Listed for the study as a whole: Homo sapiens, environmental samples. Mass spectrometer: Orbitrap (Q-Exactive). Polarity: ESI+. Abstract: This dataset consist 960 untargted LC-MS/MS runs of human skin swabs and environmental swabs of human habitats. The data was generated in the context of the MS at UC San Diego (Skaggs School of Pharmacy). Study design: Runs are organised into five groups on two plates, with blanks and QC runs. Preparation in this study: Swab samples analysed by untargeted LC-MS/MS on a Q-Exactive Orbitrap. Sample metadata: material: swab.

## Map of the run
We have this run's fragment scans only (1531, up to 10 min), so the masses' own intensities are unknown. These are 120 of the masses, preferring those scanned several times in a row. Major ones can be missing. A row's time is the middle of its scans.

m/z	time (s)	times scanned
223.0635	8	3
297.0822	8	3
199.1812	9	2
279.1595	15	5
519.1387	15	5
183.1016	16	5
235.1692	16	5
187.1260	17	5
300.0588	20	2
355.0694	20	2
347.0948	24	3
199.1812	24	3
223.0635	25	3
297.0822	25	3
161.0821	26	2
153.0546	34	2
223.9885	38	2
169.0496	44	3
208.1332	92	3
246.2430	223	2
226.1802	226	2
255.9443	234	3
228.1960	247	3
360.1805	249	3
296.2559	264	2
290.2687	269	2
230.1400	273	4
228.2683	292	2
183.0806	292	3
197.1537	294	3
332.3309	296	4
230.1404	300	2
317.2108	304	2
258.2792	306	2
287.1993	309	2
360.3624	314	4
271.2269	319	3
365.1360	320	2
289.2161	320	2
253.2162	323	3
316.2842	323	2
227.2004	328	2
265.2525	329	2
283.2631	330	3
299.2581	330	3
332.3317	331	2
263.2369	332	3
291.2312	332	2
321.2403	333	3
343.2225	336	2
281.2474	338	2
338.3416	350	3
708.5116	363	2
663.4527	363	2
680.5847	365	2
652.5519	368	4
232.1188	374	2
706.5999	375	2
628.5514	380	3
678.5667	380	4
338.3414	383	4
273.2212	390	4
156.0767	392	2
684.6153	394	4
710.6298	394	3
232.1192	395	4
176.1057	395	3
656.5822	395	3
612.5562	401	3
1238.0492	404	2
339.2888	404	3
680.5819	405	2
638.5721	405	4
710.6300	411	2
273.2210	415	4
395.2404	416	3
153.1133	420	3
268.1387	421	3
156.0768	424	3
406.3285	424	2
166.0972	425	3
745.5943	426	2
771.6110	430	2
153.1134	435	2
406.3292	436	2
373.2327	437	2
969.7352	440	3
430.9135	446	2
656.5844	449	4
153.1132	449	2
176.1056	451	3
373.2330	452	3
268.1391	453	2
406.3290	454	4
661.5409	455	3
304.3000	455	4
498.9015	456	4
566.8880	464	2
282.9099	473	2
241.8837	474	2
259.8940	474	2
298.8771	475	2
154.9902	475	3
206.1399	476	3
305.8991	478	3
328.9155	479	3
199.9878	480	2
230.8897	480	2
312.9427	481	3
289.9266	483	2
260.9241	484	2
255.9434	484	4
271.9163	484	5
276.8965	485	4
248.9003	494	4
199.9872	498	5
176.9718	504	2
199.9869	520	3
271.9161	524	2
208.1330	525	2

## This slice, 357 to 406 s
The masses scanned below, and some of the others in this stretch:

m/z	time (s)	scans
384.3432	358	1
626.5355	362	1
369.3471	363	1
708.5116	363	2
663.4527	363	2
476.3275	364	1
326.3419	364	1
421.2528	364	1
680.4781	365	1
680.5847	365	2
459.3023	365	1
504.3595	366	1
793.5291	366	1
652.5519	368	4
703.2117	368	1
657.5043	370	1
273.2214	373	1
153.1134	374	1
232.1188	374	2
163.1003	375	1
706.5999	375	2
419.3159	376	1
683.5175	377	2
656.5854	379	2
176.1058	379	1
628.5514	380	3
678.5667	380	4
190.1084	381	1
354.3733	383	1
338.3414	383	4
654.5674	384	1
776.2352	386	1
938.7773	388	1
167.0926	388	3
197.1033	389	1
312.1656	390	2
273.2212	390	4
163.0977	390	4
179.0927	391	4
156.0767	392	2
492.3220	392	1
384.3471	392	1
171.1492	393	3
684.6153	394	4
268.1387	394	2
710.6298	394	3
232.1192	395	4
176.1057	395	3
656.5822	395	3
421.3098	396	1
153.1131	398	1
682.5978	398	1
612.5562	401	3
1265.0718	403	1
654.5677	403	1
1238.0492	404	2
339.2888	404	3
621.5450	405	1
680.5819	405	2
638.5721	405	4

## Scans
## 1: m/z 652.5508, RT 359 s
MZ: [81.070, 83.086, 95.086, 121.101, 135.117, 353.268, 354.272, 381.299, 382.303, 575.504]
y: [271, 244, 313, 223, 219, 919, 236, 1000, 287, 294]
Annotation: Tentative composition C39H74NO6+.
Annotated peaks:
  575.504 C37H67O4+ loss of C2H7NO2
  381.299 C23H41O4+
  353.268 C21H37O4+
  135.117 C10H15+
  121.101 C9H13+
  95.086 C7H11+
  83.086 C6H11+
  81.070 C6H9+

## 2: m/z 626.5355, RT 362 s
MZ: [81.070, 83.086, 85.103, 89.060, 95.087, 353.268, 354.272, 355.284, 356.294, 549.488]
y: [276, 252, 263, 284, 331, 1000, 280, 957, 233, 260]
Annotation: Tentative composition C37H72NO6+.
Annotated peaks:
  549.488 C35H65O4+ loss of C2H7NO2
  355.284 C21H39O4+
  353.268 C21H37O4+
  83.086 C6H11+
  81.070 C6H9+

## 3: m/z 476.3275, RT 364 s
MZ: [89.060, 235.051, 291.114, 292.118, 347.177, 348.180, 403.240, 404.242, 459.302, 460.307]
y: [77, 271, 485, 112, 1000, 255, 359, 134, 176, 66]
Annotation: [M+NH4]+ of C28H43O3P; best candidate, uncertain: bis(2,4-ditert-butylphenyl) hydrogen phosphite, CC(C)(C)c1ccc(OP(O)Oc2ccc(C(C)(C)C)cc2C(C)(C)C)c(C(C)(C)C)c1. Estimated probability 0.58. Likely class: Benzene and substituted derivatives.
Annotated peaks:
  459.302 C28H44O3P+ loss of NH3
  403.240 C24H36O3P+ loss of C4H11N
  347.177 C20H28O3P+
  291.114 C16H20O3P+
Possible structures for C28H43O3P [M+NH4]+ (probability):
  bis(2,4-ditert-butylphenyl) hydrogen phosphite, CC(C)(C)c1ccc(OP(O)Oc2ccc(C(C)(C)C)cc2C(C)(C)C)c(C(C)(C)C)c1 (0.58)
  other (0.42)

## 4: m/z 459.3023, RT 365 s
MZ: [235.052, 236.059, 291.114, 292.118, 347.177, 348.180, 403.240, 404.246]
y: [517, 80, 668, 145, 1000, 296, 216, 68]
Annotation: Elutes with scan 3, and the two masses fit one molecule, C28H43O3P, as [M+NH4]+ there and [M+H]+ here. So this ion is probably C28H44O3P+.
Annotated peaks:
  403.240 C24H36O3P+ loss of C4H8
  347.177 C20H28O3P+
  291.114 C16H20O3P+
  235.052 C12H12O3P+
Possible structures for C28H43O3P [M+H]+ (probability):
  bis(2,4-ditert-butylphenyl) hydrogen phosphite, CC(C)(C)c1ccc(OP(O)Oc2ccc(C(C)(C)C)cc2C(C)(C)C)c(C(C)(C)C)c1 (0.49)
  bis(3,5-ditert-butylphenyl) hydrogen phosphite, CC(C)(C)c1cc(OP(O)Oc2cc(C(C)(C)C)cc(C(C)(C)C)c2)cc(C(C)(C)C)c1 (0.03)
  bis(3,4-ditert-butylphenyl) hydrogen phosphite, CC(C)(C)c1ccc(OP(O)Oc2ccc(C(C)(C)C)c(C(C)(C)C)c2)cc1C(C)(C)C (0.03)
  other (0.45)

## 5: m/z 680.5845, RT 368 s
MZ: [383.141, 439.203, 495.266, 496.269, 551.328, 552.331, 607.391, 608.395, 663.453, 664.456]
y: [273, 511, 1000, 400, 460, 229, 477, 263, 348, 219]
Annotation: Tentative composition C41H78NO6+. Much of the strong signal is not assigned to this ion.

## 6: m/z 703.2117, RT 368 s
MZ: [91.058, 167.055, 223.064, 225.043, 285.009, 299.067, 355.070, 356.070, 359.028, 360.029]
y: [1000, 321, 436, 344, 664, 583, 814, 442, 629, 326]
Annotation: Likely siloxane background ion. Estimated probability 0.95.

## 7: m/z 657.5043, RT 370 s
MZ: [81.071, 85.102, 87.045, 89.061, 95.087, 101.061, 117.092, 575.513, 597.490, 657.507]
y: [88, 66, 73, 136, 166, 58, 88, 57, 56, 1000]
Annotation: Tentative composition C39H70NaO6+.
Annotated peaks:
  657.507 C39H70NaO6+ precursor
  117.092 C6H13O2+
  101.061 C5H9O2+
  95.087 C7H11+
  87.045 C4H7O2+
  85.102 C6H13+
  81.071 C6H9+

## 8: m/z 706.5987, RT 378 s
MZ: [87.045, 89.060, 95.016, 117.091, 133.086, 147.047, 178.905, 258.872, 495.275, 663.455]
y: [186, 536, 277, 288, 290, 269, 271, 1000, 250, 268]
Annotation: Tentative composition C41H81NNaO6+. Another ion of the same compound would help confirm this. Much of the strong signal is not assigned to this ion.

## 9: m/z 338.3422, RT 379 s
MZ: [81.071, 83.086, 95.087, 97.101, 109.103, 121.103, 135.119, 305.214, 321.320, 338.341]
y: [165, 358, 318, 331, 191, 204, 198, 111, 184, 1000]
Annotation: A weak lead: FA 22:1 amide, C22H43NO, [M+H]+. Estimated probability 0.53.
Annotated peaks:
  338.341 C22H44NO+ precursor
  121.103 C9H13+
  109.103 C8H13+
  97.101 C7H13+
  95.087 C7H11+
  83.086 C6H11+
  81.071 C6H9+

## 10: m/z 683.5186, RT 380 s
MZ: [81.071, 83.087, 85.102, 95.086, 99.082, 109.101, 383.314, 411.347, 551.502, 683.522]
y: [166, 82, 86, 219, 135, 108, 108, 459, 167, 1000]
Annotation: Tentative composition C41H72NaO6+.
Annotated peaks:
  683.522 C41H72NaO6+ precursor
  551.502 C33H68NaO4+
  383.314 C21H44NaO4+
  109.101 C8H13+
  95.086 C7H11+
  85.102 C6H13+
  83.087 C6H11+
  81.071 C6H9+

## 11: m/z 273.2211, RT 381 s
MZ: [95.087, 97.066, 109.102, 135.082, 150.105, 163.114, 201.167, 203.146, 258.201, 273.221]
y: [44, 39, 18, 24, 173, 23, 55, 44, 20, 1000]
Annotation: C19H29O+; most likely C19H28O as [M+H]+. No structure assigned. Estimated probability 0.72.
Annotated peaks:
  273.221 C19H29O+ precursor
  150.105 C10H14O+•
  135.082 C9H11O+
  109.102 C8H13+
  95.087 C7H11+

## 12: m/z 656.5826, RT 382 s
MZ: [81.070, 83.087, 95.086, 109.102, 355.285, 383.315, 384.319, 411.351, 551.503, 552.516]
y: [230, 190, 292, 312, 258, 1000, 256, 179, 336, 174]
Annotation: C39H78NO6+; most likely C39H74O6 as [M+NH4]+. No structure assigned. Estimated probability 0.90. Likely class: Glycerolipids.
Annotated peaks:
  552.516 C38H66NO+
  551.503 C35H67O4+
  411.351 C25H47O4+
  383.315 C23H43O4+
  355.285 C21H39O4+
  109.102 C8H13+
  95.086 C7H11+
  81.070 C6H9+

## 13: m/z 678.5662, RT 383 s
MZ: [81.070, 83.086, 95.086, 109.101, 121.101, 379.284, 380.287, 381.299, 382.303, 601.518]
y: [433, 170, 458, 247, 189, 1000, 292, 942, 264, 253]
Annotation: Tentative composition C41H76NO6+.
Annotated peaks:
  601.518 C39H69O4+ loss of C2H7NO2
  381.299 C23H41O4+
  379.284 C23H39O4+
  121.101 C9H13+
  109.101 C8H13+
  95.086 C7H11+
  83.086 C6H11+
  81.070 C6H9+

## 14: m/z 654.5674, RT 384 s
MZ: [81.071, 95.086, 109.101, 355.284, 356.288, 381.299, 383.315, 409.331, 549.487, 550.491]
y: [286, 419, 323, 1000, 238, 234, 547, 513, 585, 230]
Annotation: C39H76NO6+; most likely C39H72O6 as [M+NH4]+. No structure assigned. Estimated probability 0.94. Likely class: Glycerolipids.
Annotated peaks:
  549.487 C35H65O4+
  409.331 C25H45O4+
  383.315 C23H43O4+
  381.299 C23H41O4+
  355.284 C21H39O4+
  109.101 C8H13+
  95.086 C7H11+
  81.071 C6H9+

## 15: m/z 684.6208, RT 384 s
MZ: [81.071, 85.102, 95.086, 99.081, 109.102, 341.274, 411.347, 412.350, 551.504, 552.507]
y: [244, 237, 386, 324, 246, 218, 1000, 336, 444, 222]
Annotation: Fragments with one fitting formula: 109.102 C8H13+, 99.081 C6H11O+, 95.086 C7H11+, 85.102 C6H13+, 81.071 C6H9+.

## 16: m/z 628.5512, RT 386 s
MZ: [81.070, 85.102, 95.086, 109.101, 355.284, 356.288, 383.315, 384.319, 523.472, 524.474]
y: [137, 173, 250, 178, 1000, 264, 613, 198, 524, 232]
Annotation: C37H74NO6+; most likely C37H70O6 as [M+NH4]+. No structure assigned. Estimated probability 0.98. Likely class: Glycerolipids.
Annotated peaks:
  523.472 C33H63O4+
  383.315 C23H43O4+
  355.284 C21H39O4+
  109.101 C8H13+
  95.086 C7H11+
  85.102 C6H13+
  81.070 C6H9+

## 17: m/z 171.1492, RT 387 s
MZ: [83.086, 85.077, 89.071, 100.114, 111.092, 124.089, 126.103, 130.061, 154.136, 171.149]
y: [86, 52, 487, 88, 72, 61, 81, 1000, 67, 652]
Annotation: Tentative composition C9H19N2O+.

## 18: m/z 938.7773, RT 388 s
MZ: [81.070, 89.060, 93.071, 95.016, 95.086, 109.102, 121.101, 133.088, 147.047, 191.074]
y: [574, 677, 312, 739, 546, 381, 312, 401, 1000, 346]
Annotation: Fragments with one fitting formula: 121.101 C9H13+, 109.102 C8H13+, 95.086 C7H11+, 89.060 C4H9O2+, 81.070 C6H9+. Possible markers: 89.060 (polyethylene glycol unit).

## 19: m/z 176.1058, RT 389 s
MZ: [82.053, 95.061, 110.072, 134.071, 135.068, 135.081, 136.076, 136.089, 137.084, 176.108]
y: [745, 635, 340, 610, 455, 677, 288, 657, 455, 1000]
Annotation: Tentative composition C11H14NO+. This scan alone may not settle the call. Estimated probability 0.74.
Annotated peaks:
  176.108 C11H14NO+ precursor
  137.084 C8H11NO+•
  136.089 C9H12O+•
  136.076 C8H10NO+ loss of C3H4
  135.081 C9H11O+ loss of C2H3N
  135.068 C8H9NO+•

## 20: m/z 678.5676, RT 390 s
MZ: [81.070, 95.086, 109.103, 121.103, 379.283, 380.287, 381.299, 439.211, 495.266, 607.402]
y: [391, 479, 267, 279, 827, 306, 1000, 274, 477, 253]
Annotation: Ion formula C41H76NO6+; adduct and structure open. This scan alone may not settle the call.

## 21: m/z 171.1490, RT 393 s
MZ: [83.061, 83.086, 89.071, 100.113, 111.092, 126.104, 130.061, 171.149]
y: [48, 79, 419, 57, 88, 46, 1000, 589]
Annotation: Tentative composition C9H19N2O+. This scan alone may not settle the call.

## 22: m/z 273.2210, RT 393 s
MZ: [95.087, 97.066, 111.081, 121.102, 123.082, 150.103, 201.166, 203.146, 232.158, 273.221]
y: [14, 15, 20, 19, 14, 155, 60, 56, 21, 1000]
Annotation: C19H29O+; most likely C19H28O as [M+H]+. No structure assigned.

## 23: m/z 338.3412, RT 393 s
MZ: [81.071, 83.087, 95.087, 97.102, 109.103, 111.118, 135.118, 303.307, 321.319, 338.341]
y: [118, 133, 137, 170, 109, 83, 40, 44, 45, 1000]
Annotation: Ion formula C22H44NO+; adduct and structure open. This scan alone may not settle the call.

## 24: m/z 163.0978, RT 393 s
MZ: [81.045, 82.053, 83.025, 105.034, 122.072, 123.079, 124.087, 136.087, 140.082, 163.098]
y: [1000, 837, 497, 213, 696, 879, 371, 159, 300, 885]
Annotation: Ion formula C8H11N4+; adduct and structure open. Estimated probability 1.00.
Annotated peaks:
  163.098 C8H11N4+ precursor
  136.087 C7H10N3+ loss of HCN
  124.087 C6H10N3+ loss of C2HN
  123.079 C6H9N3+•
  122.072 C6H8N3+ loss of C2H3N
  81.045 C4H5N2+ loss of C4H6N2

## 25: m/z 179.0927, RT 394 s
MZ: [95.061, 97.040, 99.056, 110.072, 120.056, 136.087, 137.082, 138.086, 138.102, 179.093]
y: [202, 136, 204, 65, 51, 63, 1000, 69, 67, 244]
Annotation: Ion formula C8H11N4O+; adduct and structure open. Estimated probability 0.96.
Annotated peaks:
  179.093 C8H11N4O+ precursor
  137.082 C6H9N4+ loss of C2H2O
  136.087 C7H10N3+ loss of HNCO
  120.056 C6H6N3+ loss of C2H5NO
  110.072 C5H8N3+ loss of C3H3NO
  99.056 C4H7N2O+ loss of C4H4N2
  97.040 C4H5N2O+ loss of C4H6N2
  95.061 C5H7N2+ loss of C3H4N2O

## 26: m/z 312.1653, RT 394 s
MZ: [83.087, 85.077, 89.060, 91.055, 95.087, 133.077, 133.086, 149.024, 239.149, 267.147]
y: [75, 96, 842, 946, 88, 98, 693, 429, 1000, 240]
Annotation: Tentative formulas, best first: C12H26NO8+, score 0.82. The first would be C12H22O8 as [M+NH4]+. Under C12H26NO8+: fragments: 239.149 C10H23O6+, 149.024 C8H5O3+, 133.086 C6H13O3+, 95.087 C7H11+, 91.055 C7H7+, 89.060 C4H9O2+, 83.087 C6H11+.

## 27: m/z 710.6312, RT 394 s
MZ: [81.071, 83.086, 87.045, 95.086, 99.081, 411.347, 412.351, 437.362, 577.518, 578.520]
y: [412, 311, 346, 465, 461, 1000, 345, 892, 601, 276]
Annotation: Ion formula C43H84NO6+; adduct and structure open. Estimated probability 1.00.
Annotated peaks:
  577.518 C37H69O4+
  437.362 C27H49O4+
  411.347 C25H47O4+
  99.081 C6H11O+
  95.086 C7H11+
  87.045 C4H7O2+
  83.086 C6H11+
  81.071 C6H9+

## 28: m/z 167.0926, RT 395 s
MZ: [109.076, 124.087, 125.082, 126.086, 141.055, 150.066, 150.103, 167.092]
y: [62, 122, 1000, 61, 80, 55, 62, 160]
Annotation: Ion formula C7H11N4O+; adduct and structure open. Estimated probability 0.98.
Annotated peaks:
  167.092 C7H11N4O+ precursor
  150.066 C7H8N3O+ loss of NH3
  125.082 C5H9N4+ loss of C2H2O
  124.087 C6H10N3+ loss of HNCO
  109.076 C6H9N2+ loss of CH2N2O

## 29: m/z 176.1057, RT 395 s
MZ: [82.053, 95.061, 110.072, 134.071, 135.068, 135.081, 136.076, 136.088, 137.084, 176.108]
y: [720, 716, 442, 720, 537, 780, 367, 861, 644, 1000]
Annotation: Fragments with one fitting formula: 134.071 C7H8N3+, 110.072 C5H8N3+. Possible markers: 110.072 (histidine immonium).

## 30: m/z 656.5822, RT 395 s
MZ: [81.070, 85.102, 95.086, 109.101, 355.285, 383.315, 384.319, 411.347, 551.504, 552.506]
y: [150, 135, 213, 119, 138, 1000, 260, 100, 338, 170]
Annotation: C39H78NO6+; most likely C39H74O6 as [M+NH4]+. No structure assigned. Estimated probability 0.94.
Annotated peaks:
  551.504 C35H67O4+
  411.347 C25H47O4+
  383.315 C23H43O4+
  355.285 C21H39O4+
  109.101 C8H13+
  95.086 C7H11+
  85.102 C6H13+
  81.070 C6H9+

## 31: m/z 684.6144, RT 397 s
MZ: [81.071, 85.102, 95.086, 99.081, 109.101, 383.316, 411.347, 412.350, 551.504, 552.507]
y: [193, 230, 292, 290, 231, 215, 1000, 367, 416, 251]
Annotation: Lipid: TG 38:0 (C41H78O6, [M+NH4]+).
Annotated peaks:
  551.504 C35H67O4+
  411.347 C25H47O4+
  383.316 C23H43O4+
  109.101 C8H13+
  99.081 C6H11O+
  95.086 C7H11+
  85.102 C6H13+

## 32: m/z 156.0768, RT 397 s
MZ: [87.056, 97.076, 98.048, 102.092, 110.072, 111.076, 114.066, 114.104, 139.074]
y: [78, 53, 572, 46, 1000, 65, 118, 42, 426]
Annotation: C6H10N3O2+; most likely C6H9N3O2 as [M+H]+. No structure assigned. Estimated probability 0.80.
Annotated peaks:
  139.074 C6H9N3O+•
  114.066 C4H8N3O+ loss of C2H2O
  110.072 C5H8N3+ loss of CH2O2
  97.076 C5H9N2+ loss of CHNO2
  87.056 C3H7N2O+ loss of C3H3NO

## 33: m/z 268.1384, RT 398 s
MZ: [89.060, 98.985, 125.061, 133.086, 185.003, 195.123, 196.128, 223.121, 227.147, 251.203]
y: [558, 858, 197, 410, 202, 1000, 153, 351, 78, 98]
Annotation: Tentative composition C10H22NO7+. This spectrum alone may not be enough to confirm it. Estimated probability 0.65.
Annotated peaks:
  195.123 C8H19O5+ loss of C2H3NO2
  133.086 C6H13O3+
  89.060 C4H9O2+

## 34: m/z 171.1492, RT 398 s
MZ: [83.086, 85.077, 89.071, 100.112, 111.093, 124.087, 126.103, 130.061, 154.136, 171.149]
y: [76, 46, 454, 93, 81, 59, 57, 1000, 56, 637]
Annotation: Tentative composition C9H19N2O+.

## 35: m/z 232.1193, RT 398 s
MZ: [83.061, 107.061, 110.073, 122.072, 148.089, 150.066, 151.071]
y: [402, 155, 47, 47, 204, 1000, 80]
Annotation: Tentative composition C11H14N5O+. Another ion of the same compound would help confirm this. Estimated probability 0.89.
Annotated peaks:
  150.066 C7H8N3O+ loss of C4H6N2
  122.072 C6H8N3+
  110.073 C5H8N3+
  107.061 C6H7N2+
  83.061 C4H7N2+

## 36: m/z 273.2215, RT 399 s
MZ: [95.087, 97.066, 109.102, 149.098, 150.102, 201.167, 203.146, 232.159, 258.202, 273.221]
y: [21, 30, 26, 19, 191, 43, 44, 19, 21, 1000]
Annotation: C19H29O+; most likely C19H28O as [M+H]+. No structure assigned.

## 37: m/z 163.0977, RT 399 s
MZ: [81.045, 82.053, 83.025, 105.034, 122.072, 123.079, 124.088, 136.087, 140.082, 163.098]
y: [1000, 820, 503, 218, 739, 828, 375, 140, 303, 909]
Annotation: Ion formula C8H11N4+; adduct and structure open. Estimated probability 1.00.
Annotated peaks:
  163.098 C8H11N4+ precursor
  136.087 C7H10N3+ loss of HCN
  124.088 C6H10N3+ loss of C2HN
  123.079 C6H9N3+•
  122.072 C6H8N3+ loss of C2H3N
  81.045 C4H5N2+ loss of C4H6N2

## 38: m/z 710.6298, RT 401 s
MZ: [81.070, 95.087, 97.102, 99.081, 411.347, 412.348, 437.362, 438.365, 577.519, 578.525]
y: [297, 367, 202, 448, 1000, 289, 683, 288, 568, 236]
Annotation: Level 3: TG 40:1 | C43H80O6 | [M+NH4]+.
Annotated peaks:
  577.519 C37H69O4+
  437.362 C27H49O4+
  411.347 C25H47O4+
  99.081 C6H11O+
  97.102 C7H13+
  81.070 C6H9+

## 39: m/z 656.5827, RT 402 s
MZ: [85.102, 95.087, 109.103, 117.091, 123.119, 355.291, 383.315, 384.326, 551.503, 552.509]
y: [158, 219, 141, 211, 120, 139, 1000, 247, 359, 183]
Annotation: C39H78NO6+; most likely C39H74O6 as [M+NH4]+. No structure assigned. Estimated probability 0.90. Likely class: Glycerolipids.
Annotated peaks:
  551.503 C35H67O4+
  383.315 C23H43O4+
  117.091 C6H13O2+
  109.103 C8H13+
  85.102 C6H13+

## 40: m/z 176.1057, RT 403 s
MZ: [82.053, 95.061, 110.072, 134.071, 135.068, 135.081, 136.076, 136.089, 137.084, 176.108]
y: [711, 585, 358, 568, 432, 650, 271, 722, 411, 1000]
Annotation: Fragments with one fitting formula: 134.071 C7H8N3+, 110.072 C5H8N3+. Possible markers: 110.072 (histidine immonium).

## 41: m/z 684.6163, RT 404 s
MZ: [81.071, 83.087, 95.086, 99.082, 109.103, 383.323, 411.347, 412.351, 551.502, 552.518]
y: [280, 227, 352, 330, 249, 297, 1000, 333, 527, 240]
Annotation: Tentative composition C41H82NO6+. This scan alone may not settle the call. Estimated probability 0.88.
Annotated peaks:
  552.518 C38H66NO+
  411.347 C25H47O4+
  99.082 C6H11O+
  95.086 C7H11+
  83.087 C6H11+

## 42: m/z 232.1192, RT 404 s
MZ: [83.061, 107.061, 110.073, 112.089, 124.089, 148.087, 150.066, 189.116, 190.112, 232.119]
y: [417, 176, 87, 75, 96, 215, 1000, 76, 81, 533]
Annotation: Ion formula C11H14N5O+; adduct and structure open. Another ion of the same compound would help confirm this. Estimated probability 0.92.
Annotated peaks:
  232.119 C11H14N5O+ precursor
  150.066 C7H8N3O+ loss of C4H6N2
  148.087 C8H10N3+ loss of C3H4N2O
  107.061 C6H7N2+
  83.061 C4H7N2+

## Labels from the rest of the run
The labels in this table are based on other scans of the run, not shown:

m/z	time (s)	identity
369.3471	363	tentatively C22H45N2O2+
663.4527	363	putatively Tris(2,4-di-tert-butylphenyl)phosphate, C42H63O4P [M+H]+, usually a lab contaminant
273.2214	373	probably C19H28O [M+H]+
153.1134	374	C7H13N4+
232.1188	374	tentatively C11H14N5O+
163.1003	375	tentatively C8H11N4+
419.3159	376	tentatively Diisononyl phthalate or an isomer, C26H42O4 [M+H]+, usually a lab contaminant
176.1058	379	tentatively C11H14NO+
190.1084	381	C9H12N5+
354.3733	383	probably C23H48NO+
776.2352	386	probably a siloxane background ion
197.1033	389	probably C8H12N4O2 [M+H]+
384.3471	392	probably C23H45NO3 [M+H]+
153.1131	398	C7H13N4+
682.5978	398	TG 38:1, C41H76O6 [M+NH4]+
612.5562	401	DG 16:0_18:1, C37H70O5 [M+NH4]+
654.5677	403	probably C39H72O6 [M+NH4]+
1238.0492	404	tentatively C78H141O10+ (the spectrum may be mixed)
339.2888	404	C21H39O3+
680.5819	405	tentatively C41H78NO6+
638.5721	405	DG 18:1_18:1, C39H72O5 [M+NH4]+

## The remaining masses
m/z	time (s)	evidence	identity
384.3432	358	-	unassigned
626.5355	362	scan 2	tentatively C37H72NO6+
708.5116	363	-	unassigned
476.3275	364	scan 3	tentatively bis(2,4-ditert-butylphenyl) hydrogen phosphite, C28H43O3P [M+NH4]+, usually a lab contaminant
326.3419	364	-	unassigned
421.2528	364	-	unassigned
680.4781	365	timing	probably [M+NH4]+ of the molecule that gives 663.4527 (putatively Tris(2,4-di-tert-butylphenyl)phosphate), usually a lab contaminant
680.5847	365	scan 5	tentatively C41H78NO6+ (the spectrum may be mixed)
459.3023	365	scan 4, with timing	probably [M+H]+ of the molecule that gives 476.3275 (C28H43O3P), usually a lab contaminant
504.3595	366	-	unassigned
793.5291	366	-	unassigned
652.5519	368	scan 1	tentatively C39H74NO6+
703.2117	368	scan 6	probably a siloxane background ion
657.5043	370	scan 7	tentatively C39H70NaO6+
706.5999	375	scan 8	tentatively C41H81NNaO6+ (the spectrum may be mixed)
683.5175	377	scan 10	tentatively C41H72NaO6+
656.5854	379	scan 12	probably C39H74O6 [M+NH4]+
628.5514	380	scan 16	probably C37H70O6 [M+NH4]+
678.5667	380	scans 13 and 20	tentatively C41H76NO6+
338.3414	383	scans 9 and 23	tentatively FA 22:1 amide, C22H43NO [M+H]+, usually a lab contaminant
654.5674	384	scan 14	probably C39H72O6 [M+NH4]+
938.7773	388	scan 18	unassigned
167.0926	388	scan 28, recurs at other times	C7H11N4O+ (perhaps background, or a peak's tail)
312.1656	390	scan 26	unassigned
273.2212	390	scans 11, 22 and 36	probably C19H28O [M+H]+
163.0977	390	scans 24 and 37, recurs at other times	C8H11N4+ (perhaps background, or a peak's tail)
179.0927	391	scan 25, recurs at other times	C8H11N4O+ (perhaps background, or a peak's tail)
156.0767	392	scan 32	probably C6H9N3O2 [M+H]+
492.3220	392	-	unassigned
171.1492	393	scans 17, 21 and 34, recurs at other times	tentatively C9H19N2O+ (perhaps background, or a peak's tail)
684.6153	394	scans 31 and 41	TG 38:0, C41H78O6 [M+NH4]+
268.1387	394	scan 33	tentatively C10H22NO7+
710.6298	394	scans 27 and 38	TG 40:1, C43H80O6 [M+NH4]+
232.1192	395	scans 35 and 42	tentatively C11H14N5O+
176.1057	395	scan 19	tentatively C11H14NO+
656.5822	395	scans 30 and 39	probably C39H74O6 [M+NH4]+
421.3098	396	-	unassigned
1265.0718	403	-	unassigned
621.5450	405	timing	probably [M+H]+ of the molecule that gives 638.5721 (DG 18:1_18:1)

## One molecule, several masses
- At 363 s, 2 masses probably come from one molecule, putatively Tris(2,4-di-tert-butylphenyl)phosphate (C42H63O4P), usually a lab contaminant: 663.4527 [M+H]+ and 680.4781 [M+NH4]+.
- At 364 s, 2 masses probably come from one molecule, tentatively bis(2,4-ditert-butylphenyl) hydrogen phosphite (C28H43O3P), usually a lab contaminant: 476.3275 [M+NH4]+ and 459.3023 [M+H]+.
- At 405 s, 2 masses probably come from one molecule, DG 18:1_18:1 (C39H72O5): 638.5721 [M+NH4]+ and 621.5450 [M+H]+.